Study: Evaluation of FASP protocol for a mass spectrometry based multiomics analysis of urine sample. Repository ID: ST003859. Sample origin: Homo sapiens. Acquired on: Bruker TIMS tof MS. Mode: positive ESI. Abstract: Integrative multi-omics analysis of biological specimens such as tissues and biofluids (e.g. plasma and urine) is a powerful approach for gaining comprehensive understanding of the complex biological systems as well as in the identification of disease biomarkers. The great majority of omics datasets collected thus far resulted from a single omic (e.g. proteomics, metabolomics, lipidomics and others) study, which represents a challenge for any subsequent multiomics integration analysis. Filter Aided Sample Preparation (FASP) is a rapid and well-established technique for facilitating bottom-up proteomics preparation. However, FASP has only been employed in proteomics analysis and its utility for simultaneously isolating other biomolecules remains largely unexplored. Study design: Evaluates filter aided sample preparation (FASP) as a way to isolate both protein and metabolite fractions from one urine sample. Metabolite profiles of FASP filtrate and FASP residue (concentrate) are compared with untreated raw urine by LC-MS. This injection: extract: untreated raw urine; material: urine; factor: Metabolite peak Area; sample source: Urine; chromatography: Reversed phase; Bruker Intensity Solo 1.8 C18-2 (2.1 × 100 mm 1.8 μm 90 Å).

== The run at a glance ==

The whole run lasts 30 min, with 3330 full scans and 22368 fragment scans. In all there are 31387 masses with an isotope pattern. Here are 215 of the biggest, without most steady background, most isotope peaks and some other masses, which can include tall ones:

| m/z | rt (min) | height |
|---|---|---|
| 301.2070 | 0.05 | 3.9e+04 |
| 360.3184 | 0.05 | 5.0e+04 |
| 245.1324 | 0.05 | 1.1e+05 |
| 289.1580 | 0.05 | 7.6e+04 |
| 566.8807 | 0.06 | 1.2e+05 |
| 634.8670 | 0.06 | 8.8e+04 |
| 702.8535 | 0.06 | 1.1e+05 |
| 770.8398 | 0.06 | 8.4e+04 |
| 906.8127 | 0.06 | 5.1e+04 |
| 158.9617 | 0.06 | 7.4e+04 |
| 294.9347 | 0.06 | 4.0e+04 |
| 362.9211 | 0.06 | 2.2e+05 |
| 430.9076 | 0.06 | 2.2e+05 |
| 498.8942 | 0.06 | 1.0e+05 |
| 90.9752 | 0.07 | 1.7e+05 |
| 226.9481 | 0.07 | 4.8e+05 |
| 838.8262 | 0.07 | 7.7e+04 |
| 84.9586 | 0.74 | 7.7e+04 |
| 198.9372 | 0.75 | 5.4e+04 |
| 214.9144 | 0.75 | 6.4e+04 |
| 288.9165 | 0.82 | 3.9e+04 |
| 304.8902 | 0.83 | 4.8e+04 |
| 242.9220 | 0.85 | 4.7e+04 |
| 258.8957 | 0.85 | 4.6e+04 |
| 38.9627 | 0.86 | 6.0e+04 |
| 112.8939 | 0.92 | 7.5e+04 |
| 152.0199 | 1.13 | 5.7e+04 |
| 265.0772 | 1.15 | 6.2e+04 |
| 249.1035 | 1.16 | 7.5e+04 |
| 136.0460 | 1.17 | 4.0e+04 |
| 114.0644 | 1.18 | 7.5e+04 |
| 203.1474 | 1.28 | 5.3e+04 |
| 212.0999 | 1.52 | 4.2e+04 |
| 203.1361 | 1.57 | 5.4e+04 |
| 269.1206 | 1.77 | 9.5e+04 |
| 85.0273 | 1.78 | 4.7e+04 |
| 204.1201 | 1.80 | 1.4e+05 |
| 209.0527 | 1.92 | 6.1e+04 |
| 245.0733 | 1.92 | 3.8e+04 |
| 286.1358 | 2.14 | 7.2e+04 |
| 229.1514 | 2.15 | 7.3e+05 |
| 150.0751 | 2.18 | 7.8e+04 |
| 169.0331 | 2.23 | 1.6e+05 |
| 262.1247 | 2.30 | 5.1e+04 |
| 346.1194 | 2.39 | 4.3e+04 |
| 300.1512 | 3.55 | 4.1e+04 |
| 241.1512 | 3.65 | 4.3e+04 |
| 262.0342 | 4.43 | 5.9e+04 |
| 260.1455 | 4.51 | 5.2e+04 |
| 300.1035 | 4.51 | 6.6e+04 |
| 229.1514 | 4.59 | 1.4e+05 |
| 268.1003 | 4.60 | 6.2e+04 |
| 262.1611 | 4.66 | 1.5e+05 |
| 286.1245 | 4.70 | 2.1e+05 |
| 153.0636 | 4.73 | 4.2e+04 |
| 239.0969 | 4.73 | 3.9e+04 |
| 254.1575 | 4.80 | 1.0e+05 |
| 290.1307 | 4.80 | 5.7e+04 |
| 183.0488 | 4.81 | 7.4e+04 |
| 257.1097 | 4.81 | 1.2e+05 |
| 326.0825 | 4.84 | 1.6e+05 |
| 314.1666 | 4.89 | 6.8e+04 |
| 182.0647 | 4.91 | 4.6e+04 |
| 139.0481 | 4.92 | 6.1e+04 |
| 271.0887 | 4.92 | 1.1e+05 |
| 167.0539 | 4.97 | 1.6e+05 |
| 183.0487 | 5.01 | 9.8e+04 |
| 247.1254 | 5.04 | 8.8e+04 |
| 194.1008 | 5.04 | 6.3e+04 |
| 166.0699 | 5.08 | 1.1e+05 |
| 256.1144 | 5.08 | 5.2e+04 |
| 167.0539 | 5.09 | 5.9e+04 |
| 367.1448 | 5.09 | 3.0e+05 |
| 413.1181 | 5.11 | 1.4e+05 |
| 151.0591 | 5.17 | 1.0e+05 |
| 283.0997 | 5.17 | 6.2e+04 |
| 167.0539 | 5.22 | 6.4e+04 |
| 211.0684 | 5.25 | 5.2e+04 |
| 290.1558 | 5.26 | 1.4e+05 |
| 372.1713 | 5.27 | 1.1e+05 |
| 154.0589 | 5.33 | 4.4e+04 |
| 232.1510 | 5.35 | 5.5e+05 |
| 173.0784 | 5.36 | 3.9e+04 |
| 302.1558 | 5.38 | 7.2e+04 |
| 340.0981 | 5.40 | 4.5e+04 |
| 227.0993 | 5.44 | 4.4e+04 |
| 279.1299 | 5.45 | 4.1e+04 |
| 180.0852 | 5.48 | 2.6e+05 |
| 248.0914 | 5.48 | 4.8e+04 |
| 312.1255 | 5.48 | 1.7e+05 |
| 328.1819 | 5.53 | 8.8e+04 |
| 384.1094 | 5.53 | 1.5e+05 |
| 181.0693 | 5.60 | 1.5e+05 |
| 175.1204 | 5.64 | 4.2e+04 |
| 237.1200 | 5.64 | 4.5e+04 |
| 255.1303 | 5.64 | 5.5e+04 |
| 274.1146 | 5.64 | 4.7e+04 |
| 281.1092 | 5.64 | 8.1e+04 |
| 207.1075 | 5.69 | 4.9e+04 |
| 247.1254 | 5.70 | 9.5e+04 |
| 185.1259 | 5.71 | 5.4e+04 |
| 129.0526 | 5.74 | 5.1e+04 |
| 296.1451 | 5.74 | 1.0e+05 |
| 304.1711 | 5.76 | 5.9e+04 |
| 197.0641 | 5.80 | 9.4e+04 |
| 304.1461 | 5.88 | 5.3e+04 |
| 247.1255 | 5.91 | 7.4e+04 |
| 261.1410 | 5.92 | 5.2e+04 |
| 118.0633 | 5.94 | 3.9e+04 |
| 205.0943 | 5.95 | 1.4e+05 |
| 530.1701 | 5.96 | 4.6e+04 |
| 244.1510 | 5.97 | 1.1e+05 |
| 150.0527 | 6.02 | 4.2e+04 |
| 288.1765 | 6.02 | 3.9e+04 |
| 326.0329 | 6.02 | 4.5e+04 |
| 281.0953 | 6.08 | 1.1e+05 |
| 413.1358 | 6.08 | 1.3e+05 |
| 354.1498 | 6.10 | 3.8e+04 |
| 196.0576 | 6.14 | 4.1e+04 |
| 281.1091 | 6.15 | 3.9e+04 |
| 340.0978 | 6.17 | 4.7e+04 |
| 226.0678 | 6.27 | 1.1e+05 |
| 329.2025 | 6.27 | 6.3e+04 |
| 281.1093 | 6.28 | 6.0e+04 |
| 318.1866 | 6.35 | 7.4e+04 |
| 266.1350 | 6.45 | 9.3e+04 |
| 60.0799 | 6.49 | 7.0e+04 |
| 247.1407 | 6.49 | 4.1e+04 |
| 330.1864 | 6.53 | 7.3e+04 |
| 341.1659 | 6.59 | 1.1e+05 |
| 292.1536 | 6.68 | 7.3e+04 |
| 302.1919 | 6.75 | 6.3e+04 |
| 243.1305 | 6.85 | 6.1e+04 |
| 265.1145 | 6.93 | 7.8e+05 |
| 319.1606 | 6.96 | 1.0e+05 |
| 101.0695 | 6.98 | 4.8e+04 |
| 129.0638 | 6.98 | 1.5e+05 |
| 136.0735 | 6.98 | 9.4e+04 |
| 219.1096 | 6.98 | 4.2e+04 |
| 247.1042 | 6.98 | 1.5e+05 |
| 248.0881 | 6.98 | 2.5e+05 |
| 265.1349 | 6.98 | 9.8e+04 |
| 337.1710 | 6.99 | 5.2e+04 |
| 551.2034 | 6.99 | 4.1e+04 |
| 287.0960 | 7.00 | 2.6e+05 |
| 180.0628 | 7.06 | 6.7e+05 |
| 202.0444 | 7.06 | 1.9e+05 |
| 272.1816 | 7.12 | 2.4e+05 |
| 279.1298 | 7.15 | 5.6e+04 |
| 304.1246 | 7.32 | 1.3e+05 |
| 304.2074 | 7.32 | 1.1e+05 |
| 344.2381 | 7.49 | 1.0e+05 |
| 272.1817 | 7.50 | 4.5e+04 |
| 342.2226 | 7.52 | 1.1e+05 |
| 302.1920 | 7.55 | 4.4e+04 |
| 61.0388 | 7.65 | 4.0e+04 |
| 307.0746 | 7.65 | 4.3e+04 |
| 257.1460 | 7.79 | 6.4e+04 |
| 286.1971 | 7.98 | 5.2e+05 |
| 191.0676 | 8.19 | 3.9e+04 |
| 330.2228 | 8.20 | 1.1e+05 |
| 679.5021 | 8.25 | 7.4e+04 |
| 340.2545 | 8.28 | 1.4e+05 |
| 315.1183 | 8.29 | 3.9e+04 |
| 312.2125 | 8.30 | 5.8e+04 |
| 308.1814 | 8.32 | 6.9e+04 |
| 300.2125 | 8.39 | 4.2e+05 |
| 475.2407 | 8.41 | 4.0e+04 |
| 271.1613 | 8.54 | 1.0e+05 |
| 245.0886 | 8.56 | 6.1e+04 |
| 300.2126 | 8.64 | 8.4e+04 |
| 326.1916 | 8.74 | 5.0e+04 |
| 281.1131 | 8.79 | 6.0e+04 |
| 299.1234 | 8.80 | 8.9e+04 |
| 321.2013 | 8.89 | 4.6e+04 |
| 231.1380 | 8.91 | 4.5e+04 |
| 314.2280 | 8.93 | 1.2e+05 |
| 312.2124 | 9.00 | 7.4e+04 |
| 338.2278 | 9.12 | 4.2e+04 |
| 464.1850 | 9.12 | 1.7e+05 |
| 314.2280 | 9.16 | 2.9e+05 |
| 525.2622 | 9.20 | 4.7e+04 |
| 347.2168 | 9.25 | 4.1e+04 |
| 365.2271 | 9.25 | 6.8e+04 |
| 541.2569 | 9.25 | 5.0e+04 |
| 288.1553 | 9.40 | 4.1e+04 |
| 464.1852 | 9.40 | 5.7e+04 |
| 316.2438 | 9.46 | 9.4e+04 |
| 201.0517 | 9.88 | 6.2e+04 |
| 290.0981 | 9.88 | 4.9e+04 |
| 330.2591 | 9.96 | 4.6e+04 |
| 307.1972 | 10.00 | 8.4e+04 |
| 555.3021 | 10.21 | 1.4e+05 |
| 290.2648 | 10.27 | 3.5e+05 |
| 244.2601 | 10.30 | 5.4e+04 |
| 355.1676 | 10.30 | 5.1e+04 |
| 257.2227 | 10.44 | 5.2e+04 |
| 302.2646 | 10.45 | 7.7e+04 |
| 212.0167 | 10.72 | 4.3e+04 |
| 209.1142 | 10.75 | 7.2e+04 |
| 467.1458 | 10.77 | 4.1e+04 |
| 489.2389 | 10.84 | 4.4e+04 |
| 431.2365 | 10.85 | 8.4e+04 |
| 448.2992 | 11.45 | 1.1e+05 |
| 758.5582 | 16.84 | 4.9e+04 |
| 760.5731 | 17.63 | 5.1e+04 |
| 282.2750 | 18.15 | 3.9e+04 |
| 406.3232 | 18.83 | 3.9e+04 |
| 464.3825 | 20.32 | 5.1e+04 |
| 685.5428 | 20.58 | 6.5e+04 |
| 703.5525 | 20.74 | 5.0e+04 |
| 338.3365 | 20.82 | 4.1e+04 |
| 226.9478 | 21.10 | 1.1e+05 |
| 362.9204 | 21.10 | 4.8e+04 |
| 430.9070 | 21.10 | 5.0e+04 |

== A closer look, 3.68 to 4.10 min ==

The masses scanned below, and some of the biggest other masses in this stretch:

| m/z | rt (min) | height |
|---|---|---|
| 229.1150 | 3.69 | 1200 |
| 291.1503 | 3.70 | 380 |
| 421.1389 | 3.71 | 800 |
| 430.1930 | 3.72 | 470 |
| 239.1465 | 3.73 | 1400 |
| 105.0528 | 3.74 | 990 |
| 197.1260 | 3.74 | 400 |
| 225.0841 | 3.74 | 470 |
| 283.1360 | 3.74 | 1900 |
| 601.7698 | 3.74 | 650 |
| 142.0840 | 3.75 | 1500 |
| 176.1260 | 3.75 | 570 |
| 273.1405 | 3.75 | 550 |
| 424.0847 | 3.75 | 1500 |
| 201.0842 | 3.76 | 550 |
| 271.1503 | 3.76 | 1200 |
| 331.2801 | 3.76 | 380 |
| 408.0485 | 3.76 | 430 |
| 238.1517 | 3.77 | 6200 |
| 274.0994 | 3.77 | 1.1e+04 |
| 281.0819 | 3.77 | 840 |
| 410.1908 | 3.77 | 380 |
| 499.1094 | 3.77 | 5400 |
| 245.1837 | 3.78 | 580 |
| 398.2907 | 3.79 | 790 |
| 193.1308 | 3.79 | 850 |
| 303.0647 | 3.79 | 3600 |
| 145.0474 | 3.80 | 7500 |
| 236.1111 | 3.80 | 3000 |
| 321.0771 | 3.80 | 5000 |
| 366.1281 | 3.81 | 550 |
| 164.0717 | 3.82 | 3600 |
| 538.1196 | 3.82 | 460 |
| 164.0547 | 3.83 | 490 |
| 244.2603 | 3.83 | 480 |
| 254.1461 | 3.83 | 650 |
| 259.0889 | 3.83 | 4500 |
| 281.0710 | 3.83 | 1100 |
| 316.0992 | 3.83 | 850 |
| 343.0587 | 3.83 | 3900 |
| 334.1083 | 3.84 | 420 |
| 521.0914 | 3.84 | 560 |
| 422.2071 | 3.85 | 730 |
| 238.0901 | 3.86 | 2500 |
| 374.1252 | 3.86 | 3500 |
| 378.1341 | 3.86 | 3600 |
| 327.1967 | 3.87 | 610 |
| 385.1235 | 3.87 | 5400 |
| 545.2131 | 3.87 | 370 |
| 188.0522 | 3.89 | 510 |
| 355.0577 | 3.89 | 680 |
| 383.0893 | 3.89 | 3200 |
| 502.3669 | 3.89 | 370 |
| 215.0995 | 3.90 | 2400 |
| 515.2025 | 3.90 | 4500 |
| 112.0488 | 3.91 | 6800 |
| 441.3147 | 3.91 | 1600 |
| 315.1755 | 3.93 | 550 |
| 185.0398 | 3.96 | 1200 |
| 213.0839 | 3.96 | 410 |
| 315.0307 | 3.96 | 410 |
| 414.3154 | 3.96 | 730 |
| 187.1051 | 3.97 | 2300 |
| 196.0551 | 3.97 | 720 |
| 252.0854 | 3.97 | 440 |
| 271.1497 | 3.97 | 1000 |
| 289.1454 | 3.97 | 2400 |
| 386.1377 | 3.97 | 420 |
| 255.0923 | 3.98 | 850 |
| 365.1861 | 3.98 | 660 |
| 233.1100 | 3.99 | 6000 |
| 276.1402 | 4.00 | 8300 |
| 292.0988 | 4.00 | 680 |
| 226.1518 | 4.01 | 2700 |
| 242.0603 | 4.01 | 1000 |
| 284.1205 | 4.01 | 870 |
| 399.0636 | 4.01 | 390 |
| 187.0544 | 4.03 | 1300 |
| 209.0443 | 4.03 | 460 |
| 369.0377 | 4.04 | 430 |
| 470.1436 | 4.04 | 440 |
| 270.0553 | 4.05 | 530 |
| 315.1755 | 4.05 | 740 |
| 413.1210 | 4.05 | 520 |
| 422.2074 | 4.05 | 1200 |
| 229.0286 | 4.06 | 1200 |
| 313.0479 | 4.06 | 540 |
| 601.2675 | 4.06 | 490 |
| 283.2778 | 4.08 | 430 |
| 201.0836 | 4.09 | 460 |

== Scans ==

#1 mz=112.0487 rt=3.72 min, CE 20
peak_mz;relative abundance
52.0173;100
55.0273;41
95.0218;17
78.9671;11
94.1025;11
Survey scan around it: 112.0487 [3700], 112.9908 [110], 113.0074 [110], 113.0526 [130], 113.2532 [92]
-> C4H6N3O+; most likely C4H5N3O as [M+H]+. No structure assigned. A better scan would help confirm this. Confidence 0.93.
Annotated peaks:
52.0173: C3H2N+
55.0273: C2H3N2+
95.0218: C4H3N2O+
Ranked candidates for C4H5N3O [M+H]+:
Cytosine, N=c1ccnc(O)[nH]1, p=0.40
Isocytosine, Nc1nc(=O)cc[nH]1, p=0.06
none of these, p=0.54

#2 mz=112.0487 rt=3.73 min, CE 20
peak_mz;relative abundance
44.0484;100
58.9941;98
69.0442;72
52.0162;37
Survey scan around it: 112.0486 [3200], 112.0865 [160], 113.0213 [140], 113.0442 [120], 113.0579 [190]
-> Tentative composition C4H6N3O+. A better scan would help confirm this. Confidence 0.77.
Annotated peaks:
44.0484: C2H6N+
52.0162: C3H2N+
69.0442: C3H5N2+
Ranked candidates for C4H5N3O [M+H]+:
Cytosine, N=c1ccnc(O)[nH]1, p=0.21
none of these, p=0.79

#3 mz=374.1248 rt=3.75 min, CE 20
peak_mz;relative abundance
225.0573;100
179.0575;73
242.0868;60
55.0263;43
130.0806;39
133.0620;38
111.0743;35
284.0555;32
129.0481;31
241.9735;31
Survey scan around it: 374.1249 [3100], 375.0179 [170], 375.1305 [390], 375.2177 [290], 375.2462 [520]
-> Losses from the precursor: C5H8O4 to 242.0868.

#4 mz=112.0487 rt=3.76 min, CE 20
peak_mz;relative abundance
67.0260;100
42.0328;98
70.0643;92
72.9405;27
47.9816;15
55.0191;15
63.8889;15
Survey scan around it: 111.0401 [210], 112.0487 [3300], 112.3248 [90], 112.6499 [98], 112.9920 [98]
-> The ion is C4H6N3O+. A better scan would help confirm this. Much of the strong signal is not assigned to this ion.

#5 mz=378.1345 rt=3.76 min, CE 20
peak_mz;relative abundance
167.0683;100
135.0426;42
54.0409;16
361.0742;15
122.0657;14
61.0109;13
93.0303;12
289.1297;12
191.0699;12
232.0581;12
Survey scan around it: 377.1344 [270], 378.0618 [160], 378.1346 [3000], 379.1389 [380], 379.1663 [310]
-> Tentative composition C15H24NO10+. A better scan would help confirm this. Confidence 0.71.
Annotated peaks:
135.0426: C8H7O2+
167.0683: C9H11O3+
191.0699: C11H11O3+
232.0581: C12H10NO4+
289.1297: C13H21O7+

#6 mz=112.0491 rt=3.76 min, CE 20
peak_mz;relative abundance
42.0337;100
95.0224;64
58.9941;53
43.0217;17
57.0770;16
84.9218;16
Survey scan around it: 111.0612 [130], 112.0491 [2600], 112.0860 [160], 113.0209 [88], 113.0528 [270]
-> Tentative composition C4H6N3O+. Confidence 0.51.
Annotated peaks:
42.0337: C2H4N+
95.0224: C4H3N2O+

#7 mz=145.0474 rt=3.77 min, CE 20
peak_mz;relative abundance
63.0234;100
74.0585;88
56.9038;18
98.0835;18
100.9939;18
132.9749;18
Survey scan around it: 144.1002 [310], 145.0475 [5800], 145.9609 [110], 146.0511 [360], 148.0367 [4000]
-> Tentative composition C6H9O4+. A better scan would help confirm this. Much of the strong signal is not assigned to this ion.

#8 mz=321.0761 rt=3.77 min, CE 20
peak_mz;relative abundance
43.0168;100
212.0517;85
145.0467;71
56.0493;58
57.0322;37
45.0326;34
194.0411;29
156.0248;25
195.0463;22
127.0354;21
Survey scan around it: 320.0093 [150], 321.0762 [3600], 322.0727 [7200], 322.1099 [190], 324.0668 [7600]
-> Tentative composition C12H17O10+. A better scan would help confirm this. Confidence 0.80.
Annotated peaks:
43.0168: C2H3O+
45.0326: C2H5O+
57.0322: C3H5O+

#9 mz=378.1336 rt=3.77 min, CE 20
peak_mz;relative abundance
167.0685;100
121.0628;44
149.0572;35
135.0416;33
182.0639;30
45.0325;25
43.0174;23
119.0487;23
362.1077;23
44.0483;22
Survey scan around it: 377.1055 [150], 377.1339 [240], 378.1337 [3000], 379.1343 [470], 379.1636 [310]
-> Tentative composition C15H24NO10+. A better scan would help confirm this. Confidence 0.71.
Annotated peaks:
43.0174: C2H3O+
45.0325: C2H5O+
119.0487: C8H7O+
121.0628: C8H9O+
135.0416: C8H7O2+
149.0572: C9H9O2+
167.0685: C9H11O3+
182.0639: C5H12NO6+
362.1077: C14H20NO10+

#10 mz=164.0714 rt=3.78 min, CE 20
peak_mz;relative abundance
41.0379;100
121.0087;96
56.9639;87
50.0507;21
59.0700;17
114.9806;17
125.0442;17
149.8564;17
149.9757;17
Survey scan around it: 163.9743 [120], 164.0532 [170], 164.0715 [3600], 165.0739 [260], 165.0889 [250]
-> Tentative composition C6H14NO2S+. A better scan would help confirm this. Much of the strong signal is not assigned to this ion.

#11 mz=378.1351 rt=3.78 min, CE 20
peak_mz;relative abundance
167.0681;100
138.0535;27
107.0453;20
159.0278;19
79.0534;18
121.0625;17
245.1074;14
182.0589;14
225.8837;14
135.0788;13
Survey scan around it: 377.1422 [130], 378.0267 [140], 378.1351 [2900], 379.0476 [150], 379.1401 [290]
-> Tentative composition C15H24NO10+. A better scan would help confirm this. Confidence 0.80.
Annotated peaks:
79.0534: C6H7+
121.0625: C8H9O+
135.0788: C9H11O+
159.0278: C6H7O5+
167.0681: C9H11O3+
182.0589: C12H8NO+

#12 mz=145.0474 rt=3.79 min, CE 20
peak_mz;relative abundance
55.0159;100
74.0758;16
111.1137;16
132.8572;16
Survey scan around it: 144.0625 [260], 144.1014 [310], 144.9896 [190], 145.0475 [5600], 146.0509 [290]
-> Tentative composition C6H9O4+. A better scan would help confirm this. Confidence 0.88.
Annotated peaks:
55.0159: C3H3O+

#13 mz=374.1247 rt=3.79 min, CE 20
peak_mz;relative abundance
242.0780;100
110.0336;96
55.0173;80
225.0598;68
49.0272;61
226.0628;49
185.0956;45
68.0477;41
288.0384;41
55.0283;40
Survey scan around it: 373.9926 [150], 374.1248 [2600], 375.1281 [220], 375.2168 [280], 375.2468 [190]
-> Fragments with one fitting formula: 55.0283 C2H3N2+, 55.0173 C3H3O+.

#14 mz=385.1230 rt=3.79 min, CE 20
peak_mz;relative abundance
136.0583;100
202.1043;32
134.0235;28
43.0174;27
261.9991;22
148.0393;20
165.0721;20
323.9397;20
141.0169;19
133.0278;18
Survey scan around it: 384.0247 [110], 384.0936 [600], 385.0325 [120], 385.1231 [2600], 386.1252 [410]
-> Likely S-adenosylhomocysteine, Nc1ncnc2c1ncn2C1OC(CSCCC(N)C(=O)O)C(O)C1O (C14H20N6O5S, [M+H]+). Confidence 0.70. Likely class: 5'-deoxyribonucleosides. A better scan would help confirm this.
Annotated peaks:
43.0174: C2H3O+
134.0235: C7H4NO2+
141.0169: C6H5O4+
148.0393: C8H6NO2+
Ranked candidates for C14H20N6O5S [M+H]+:
S-adenosylhomocysteine, Nc1ncnc2c1ncn2C1OC(CSCCC(N)C(=O)O)C(O)C1O, p=0.70
Nc1ccnc2c1nnn2C1OC(CSCCC(N)C(=O)O)C(O)C1O, p=0.10
Nc1ncnc2c1N=NC2C1OC(CSCCC(N)C(=O)O)C(O)C1O, p=0.04
none of these, p=0.16

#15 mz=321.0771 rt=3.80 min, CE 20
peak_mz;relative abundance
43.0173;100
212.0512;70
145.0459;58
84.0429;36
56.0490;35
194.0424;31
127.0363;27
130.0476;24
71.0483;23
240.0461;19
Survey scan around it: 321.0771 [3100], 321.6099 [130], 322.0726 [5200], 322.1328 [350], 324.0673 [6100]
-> The ion is C12H17O10+. A better scan would help confirm this. Confidence 0.90.
Annotated peaks:
43.0173: C2H3O+
71.0483: C4H7O+

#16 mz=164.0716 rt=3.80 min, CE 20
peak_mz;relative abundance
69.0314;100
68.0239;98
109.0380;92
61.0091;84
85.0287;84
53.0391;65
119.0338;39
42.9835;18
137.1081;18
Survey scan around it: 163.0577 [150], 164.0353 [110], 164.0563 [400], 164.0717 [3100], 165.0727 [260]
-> The ion is C6H14NO2S+. A better scan would help confirm this. Confidence 0.95.
Annotated peaks:
53.0391: C4H5+
61.0091: C2H5S+
69.0314: C4H5O+
85.0287: C4H5O2+

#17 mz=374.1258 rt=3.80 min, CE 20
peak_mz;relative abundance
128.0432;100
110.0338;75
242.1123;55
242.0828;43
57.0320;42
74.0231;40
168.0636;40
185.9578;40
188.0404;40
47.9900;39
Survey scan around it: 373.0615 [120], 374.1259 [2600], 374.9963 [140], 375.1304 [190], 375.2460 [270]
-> Losses from the precursor: C5H8O4 to 242.0828. Fragments with one fitting formula: 74.0231 C2H4NO2+, 57.0320 C3H5O+.

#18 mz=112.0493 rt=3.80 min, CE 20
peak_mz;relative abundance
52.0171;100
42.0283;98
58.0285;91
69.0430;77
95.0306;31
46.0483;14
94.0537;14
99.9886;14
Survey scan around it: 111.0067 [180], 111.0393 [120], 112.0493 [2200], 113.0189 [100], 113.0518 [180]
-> [M+H]+ of C4H5N3O; best candidate, uncertain: Cytosine, N=c1ccnc(O)[nH]1. Confidence 0.53.
Annotated peaks:
52.0171: C3H2N+
58.0285: C2H4NO+
69.0430: C3H5N2+
Ranked candidates for C4H5N3O [M+H]+:
Cytosine, N=c1ccnc(O)[nH]1, p=0.53
none of these, p=0.47

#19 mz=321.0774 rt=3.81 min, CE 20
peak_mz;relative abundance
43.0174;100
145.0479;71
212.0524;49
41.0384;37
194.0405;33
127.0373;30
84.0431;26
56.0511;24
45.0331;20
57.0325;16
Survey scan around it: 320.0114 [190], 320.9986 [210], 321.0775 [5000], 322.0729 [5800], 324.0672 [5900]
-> The ion is C12H17O10+. A better scan would help confirm this. Confidence 0.90.
Annotated peaks:
41.0384: C3H5+
43.0174: C2H3O+
45.0331: C2H5O+
57.0325: C3H5O+
127.0373: C6H7O3+
145.0479: C6H9O4+

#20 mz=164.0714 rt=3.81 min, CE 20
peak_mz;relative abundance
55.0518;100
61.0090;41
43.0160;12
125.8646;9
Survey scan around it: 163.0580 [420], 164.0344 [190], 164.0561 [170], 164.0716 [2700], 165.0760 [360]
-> The ion is C6H14NO2S+. A better scan would help confirm this. Much of the strong signal is not assigned to this ion.

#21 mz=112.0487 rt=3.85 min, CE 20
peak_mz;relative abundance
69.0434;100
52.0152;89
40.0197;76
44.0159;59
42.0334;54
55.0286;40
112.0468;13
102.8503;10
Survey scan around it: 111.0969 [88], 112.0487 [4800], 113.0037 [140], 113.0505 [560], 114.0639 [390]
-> C4H6N3O+; most likely C4H5N3O as [M+H]+. No structure assigned. Confidence 0.99.
Annotated peaks:
40.0197: C2H2N+
42.0334: C2H4N+
55.0286: C2H3N2+
69.0434: C3H5N2+
Ranked candidates for C4H5N3O [M+H]+:
Cytosine, N=c1ccnc(O)[nH]1, p=0.09
1,3-dihydro-1,3,5-triazepin-2-one, O=C1NC=CN=CN1, p=0.06
imidazole-1-carboxamide, NC(=O)n1ccnc1, p=0.04
none of these, p=0.81

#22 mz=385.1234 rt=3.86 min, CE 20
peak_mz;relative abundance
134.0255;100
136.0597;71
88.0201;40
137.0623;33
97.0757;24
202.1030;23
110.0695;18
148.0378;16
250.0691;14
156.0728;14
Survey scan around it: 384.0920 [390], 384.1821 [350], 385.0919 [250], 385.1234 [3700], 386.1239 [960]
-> S-adenosylhomocysteine, Nc1ncnc2c1ncn2C1OC(CSCCC(N)C(=O)O)C(O)C1O; C14H20N6O5S, [M+H]+. No standard was run. Confidence 0.91. Likely class: 5'-deoxyribonucleosides.
Annotated peaks:
88.0201: C3H6NS+
97.0757: C5H9N2+
110.0695: C5H8N3+
134.0255: C4H8NO2S+ from *SCCC(N)C(=O)O
148.0378: C8H6NO2+
Ranked candidates for C14H20N6O5S [M+H]+:
S-adenosylhomocysteine, Nc1ncnc2c1ncn2C1OC(CSCCC(N)C(=O)O)C(O)C1O, p=0.91
none of these, p=0.09

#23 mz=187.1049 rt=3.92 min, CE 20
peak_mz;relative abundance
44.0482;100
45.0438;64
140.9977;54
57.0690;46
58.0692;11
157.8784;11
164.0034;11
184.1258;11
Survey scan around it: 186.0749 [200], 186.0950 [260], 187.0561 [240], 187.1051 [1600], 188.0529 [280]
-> Tentative composition C8H15N2O3+. A better scan would help confirm this. Confidence 0.84.
Annotated peaks:
44.0482: C2H6N+
57.0690: C4H9+

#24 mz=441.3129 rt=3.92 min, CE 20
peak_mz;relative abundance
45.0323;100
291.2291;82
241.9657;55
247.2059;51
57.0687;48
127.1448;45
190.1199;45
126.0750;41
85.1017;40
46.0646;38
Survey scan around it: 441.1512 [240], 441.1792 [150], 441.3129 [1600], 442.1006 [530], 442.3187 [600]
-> Fragments with one fitting formula: 85.1017 C6H13+, 57.0687 C4H9+, 46.0646 C2H8N+, 45.0323 C2H5O+. The spectrum may be mixed.

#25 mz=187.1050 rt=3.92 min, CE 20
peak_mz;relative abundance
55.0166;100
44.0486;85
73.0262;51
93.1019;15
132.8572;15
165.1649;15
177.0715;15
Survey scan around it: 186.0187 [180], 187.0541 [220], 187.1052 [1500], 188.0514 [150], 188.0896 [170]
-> Tentative composition C8H15N2O3+. A better scan would help confirm this. Confidence 0.83.
Annotated peaks:
44.0486: C2H6N+
55.0166: C3H3O+
73.0262: C3H5O2+

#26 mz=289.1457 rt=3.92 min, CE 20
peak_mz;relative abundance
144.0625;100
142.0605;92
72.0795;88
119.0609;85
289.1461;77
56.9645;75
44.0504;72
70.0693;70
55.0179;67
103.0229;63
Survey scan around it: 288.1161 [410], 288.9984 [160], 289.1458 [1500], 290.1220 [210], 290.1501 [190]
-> Fragments with one fitting formula: 72.0795 C4H10N+, 55.0179 C3H3O+, 44.0504 C2H6N+.

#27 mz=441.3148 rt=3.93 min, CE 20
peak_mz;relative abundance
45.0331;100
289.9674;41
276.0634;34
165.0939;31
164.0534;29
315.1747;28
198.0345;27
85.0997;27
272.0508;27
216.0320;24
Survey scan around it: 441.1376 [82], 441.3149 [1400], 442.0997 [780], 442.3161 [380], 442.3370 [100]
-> Fragments with one fitting formula: 85.0997 C6H13+, 45.0331 C2H5O+.

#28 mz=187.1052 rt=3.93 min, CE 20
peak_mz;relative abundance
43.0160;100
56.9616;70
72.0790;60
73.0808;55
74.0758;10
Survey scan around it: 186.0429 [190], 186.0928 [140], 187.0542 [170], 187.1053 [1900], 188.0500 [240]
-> Tentative composition C8H15N2O3+. A better scan would help confirm this. Confidence 0.85.
Annotated peaks:
43.0160: C2H3O+
72.0790: C4H10N+

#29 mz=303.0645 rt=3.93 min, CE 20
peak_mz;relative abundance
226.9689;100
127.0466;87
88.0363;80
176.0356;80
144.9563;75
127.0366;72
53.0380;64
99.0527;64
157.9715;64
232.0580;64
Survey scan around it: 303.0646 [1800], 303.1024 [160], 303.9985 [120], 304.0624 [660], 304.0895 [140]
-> The ion is C11H15N2O6S+. Another ion of the same compound would help confirm this.

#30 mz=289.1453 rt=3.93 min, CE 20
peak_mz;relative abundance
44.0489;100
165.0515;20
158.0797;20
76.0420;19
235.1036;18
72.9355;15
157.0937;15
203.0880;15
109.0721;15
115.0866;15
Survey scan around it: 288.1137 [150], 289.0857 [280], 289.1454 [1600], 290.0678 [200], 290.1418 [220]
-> Fragments with one fitting formula: 115.0866 C5H11N2O+, 44.0489 C2H6N+.

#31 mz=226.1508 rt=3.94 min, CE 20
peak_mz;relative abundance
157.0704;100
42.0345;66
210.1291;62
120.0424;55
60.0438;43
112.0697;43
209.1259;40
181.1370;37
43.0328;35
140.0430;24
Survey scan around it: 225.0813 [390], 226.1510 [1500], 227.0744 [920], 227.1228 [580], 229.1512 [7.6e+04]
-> Tentative composition C11H20N3O2+. A better scan would help confirm this. Much of the strong signal is not assigned to this ion.

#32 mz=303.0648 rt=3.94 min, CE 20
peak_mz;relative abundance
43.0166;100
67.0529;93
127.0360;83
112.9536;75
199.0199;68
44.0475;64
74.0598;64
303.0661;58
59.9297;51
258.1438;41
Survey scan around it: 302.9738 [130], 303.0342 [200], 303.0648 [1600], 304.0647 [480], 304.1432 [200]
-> Losses from the precursor: C6H8O6 to 127.0360. Fragments with one fitting formula: 74.0598 C3H8NO+, 44.0475 C2H6N+, 43.0166 C2H3O+.

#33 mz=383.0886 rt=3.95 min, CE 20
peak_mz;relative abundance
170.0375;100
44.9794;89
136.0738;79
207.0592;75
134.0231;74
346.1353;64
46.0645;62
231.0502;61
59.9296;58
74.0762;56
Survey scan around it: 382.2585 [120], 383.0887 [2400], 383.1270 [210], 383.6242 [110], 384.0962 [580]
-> Losses from the precursor: C6H8O6 to 207.0592. Fragments with one fitting formula: 46.0645 C2H8N+. Candidate ion formulas, none certain: C16H19N2O7S+, score 0.09.

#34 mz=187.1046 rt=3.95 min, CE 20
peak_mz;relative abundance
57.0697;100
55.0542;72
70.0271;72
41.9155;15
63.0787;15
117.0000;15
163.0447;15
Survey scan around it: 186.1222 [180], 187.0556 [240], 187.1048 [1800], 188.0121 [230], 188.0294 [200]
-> C8H15N2O3+; most likely C8H14N2O3 as [M+H]+. No structure assigned. A better scan would help confirm this. Confidence 0.72.
Annotated peaks:
55.0542: C4H7+
57.0697: C4H9+
70.0271: C3H4NO+

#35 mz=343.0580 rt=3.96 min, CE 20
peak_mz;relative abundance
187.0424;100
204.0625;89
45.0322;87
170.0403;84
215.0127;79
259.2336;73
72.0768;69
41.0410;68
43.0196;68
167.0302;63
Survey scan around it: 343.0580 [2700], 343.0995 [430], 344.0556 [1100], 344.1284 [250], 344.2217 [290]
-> Fragments with one fitting formula: 45.0322 C2H5O+.

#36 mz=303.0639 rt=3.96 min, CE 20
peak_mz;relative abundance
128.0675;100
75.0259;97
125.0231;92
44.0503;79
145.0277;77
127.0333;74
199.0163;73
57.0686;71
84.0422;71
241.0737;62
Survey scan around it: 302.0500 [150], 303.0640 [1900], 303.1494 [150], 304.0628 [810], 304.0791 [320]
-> The ion is C11H15N2O6S+. Another ion of the same compound would help confirm this. Confidence 0.90.
Annotated peaks:
44.0503: C2H6N+
57.0686: C4H9+
75.0259: C3H7S+
84.0422: C4H6NO+
125.0231: C6H5O3+
145.0277: C9H5O2+
199.0163: C7H7N2O3S+

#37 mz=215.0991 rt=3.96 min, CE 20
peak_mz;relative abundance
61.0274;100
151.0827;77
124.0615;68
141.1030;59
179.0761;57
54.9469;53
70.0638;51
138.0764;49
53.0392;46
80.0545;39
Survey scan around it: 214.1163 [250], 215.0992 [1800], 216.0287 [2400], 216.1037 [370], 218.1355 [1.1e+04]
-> Losses from the precursor: CH2O2 + H2O to 151.0827. Fragments with one fitting formula: 70.0638 C4H8N+, 61.0274 C2H5O2+. Candidate ion formulas, none certain: C9H15N2O4+, score 0.14.

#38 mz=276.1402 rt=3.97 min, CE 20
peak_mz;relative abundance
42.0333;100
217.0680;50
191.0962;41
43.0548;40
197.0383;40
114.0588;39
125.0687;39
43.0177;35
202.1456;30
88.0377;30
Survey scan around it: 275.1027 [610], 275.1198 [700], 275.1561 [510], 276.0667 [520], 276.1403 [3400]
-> C12H22NO6+; most likely C12H21NO6 as [M+H]+. No structure assigned. A better scan would help confirm this. Confidence 0.70.
Annotated peaks:
42.0333: C2H4N+
43.0177: C2H3O+
43.0548: C3H7+
88.0377: C3H6NO2+
217.0680: C9H13O6+

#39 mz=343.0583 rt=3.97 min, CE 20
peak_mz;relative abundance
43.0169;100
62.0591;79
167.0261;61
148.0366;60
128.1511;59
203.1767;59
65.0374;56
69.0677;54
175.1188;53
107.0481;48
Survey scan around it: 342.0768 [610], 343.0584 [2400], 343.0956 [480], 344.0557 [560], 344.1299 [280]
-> Losses from the precursor: C6H8O6 to 167.0261. Fragments with one fitting formula: 69.0677 C5H9+, 62.0591 C2H8NO+, 43.0169 C2H3O+.

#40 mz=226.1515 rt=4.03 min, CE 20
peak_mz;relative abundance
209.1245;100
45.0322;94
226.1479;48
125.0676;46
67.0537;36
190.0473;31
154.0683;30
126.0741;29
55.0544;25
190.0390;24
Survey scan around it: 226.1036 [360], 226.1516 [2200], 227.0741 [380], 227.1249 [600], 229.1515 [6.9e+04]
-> Tentative composition C11H20N3O2+. A better scan would help confirm this.

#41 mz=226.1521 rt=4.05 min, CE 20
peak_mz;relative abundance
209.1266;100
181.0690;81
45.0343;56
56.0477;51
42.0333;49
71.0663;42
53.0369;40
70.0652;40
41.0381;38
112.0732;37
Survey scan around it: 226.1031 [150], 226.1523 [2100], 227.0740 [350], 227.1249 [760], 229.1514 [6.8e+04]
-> Tentative composition C11H20N3O2+. A better scan would help confirm this. Confidence 0.69.
Annotated peaks:
41.0381: C3H5+
42.0333: C2H4N+
45.0343: C2H5O+
53.0369: C4H5+
56.0477: C3H6N+
70.0652: C4H8N+
112.0732: C6H10NO+
209.1266: C11H17N2O2+

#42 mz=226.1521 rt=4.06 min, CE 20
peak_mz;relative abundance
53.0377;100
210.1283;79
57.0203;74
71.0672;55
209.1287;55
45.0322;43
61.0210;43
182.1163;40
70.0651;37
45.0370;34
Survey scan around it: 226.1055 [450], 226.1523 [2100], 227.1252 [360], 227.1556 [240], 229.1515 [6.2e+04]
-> Tentative composition C11H20N3O2+. A better scan would help confirm this. Confidence 0.69.
Annotated peaks:
45.0322: C2H5O+
53.0377: C4H5+
70.0651: C4H8N+
182.1163: C10H16NO2+
209.1287: C11H17N2O2+

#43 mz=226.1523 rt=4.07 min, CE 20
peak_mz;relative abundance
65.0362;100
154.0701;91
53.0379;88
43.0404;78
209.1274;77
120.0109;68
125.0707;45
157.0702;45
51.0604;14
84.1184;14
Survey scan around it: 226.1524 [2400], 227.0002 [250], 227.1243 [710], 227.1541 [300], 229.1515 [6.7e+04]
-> Tentative composition C11H20N3O2+. A better scan would help confirm this. Much of the strong signal is not assigned to this ion.

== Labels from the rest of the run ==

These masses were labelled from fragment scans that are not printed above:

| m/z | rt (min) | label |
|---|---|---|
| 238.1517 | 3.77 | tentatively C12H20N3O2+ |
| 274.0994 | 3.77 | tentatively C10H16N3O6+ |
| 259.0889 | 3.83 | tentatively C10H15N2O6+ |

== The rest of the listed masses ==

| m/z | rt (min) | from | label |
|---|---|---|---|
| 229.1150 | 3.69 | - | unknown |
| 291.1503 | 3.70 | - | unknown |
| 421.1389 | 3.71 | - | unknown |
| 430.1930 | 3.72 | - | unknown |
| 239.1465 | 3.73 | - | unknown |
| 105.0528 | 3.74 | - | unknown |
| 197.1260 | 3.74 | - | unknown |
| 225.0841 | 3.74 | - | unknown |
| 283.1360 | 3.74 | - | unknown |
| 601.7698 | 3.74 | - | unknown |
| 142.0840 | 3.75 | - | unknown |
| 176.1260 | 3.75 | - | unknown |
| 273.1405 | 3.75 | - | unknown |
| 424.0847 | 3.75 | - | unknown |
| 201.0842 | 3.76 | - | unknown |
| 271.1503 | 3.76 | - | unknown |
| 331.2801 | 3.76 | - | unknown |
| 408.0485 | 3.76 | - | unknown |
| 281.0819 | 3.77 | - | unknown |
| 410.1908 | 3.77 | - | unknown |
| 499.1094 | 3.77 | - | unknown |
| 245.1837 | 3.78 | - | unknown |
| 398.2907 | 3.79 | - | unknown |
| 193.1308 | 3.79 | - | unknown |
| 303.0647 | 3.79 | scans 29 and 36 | probably C11H15N2O6S+ |
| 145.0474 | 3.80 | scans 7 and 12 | tentatively C6H9O4+ (the spectrum may be mixed) |
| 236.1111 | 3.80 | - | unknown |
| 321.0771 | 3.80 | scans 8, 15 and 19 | tentatively C12H17O10+ |
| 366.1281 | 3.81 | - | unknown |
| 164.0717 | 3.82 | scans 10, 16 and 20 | tentatively C6H14NO2S+ (the spectrum may be mixed) |
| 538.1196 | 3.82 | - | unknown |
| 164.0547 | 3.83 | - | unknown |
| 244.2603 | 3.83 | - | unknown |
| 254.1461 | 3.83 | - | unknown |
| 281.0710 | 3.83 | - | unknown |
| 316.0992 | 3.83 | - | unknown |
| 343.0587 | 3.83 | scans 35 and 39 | unknown |
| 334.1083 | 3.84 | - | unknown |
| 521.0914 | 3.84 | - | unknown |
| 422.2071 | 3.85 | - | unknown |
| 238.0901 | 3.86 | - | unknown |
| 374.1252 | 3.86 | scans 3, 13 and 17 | unknown |
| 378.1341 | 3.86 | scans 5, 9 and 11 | tentatively C15H24NO10+ |
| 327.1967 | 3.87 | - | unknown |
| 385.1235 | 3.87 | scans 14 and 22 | likely S-adenosylhomocysteine, C14H20N6O5S [M+H]+ |
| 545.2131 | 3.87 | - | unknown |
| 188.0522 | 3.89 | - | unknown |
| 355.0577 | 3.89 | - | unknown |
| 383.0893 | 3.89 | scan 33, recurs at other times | unknown (perhaps background, or a peak's tail) |
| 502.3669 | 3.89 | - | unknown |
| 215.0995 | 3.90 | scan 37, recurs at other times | unknown (perhaps background, or a peak's tail) |
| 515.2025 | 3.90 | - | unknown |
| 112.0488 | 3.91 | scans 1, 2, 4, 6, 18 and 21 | tentatively Cytosine, C4H5N3O [M+H]+ |
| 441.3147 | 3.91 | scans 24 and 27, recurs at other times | unknown (perhaps background, or a peak's tail) |
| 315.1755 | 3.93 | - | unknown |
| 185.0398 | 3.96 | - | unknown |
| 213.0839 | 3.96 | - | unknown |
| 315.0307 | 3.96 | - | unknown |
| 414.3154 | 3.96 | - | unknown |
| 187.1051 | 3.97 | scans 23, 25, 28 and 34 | probably C8H14N2O3 [M+H]+ |
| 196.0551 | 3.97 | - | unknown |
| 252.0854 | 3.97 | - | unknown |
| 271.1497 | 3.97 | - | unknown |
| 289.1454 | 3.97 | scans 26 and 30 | unknown |
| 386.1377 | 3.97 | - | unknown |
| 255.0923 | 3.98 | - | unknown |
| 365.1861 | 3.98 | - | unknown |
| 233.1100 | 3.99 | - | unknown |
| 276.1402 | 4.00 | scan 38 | probably C12H21NO6 [M+H]+ |
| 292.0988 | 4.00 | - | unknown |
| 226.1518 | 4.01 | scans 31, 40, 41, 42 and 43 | tentatively C11H20N3O2+ (the spectrum may be mixed) |
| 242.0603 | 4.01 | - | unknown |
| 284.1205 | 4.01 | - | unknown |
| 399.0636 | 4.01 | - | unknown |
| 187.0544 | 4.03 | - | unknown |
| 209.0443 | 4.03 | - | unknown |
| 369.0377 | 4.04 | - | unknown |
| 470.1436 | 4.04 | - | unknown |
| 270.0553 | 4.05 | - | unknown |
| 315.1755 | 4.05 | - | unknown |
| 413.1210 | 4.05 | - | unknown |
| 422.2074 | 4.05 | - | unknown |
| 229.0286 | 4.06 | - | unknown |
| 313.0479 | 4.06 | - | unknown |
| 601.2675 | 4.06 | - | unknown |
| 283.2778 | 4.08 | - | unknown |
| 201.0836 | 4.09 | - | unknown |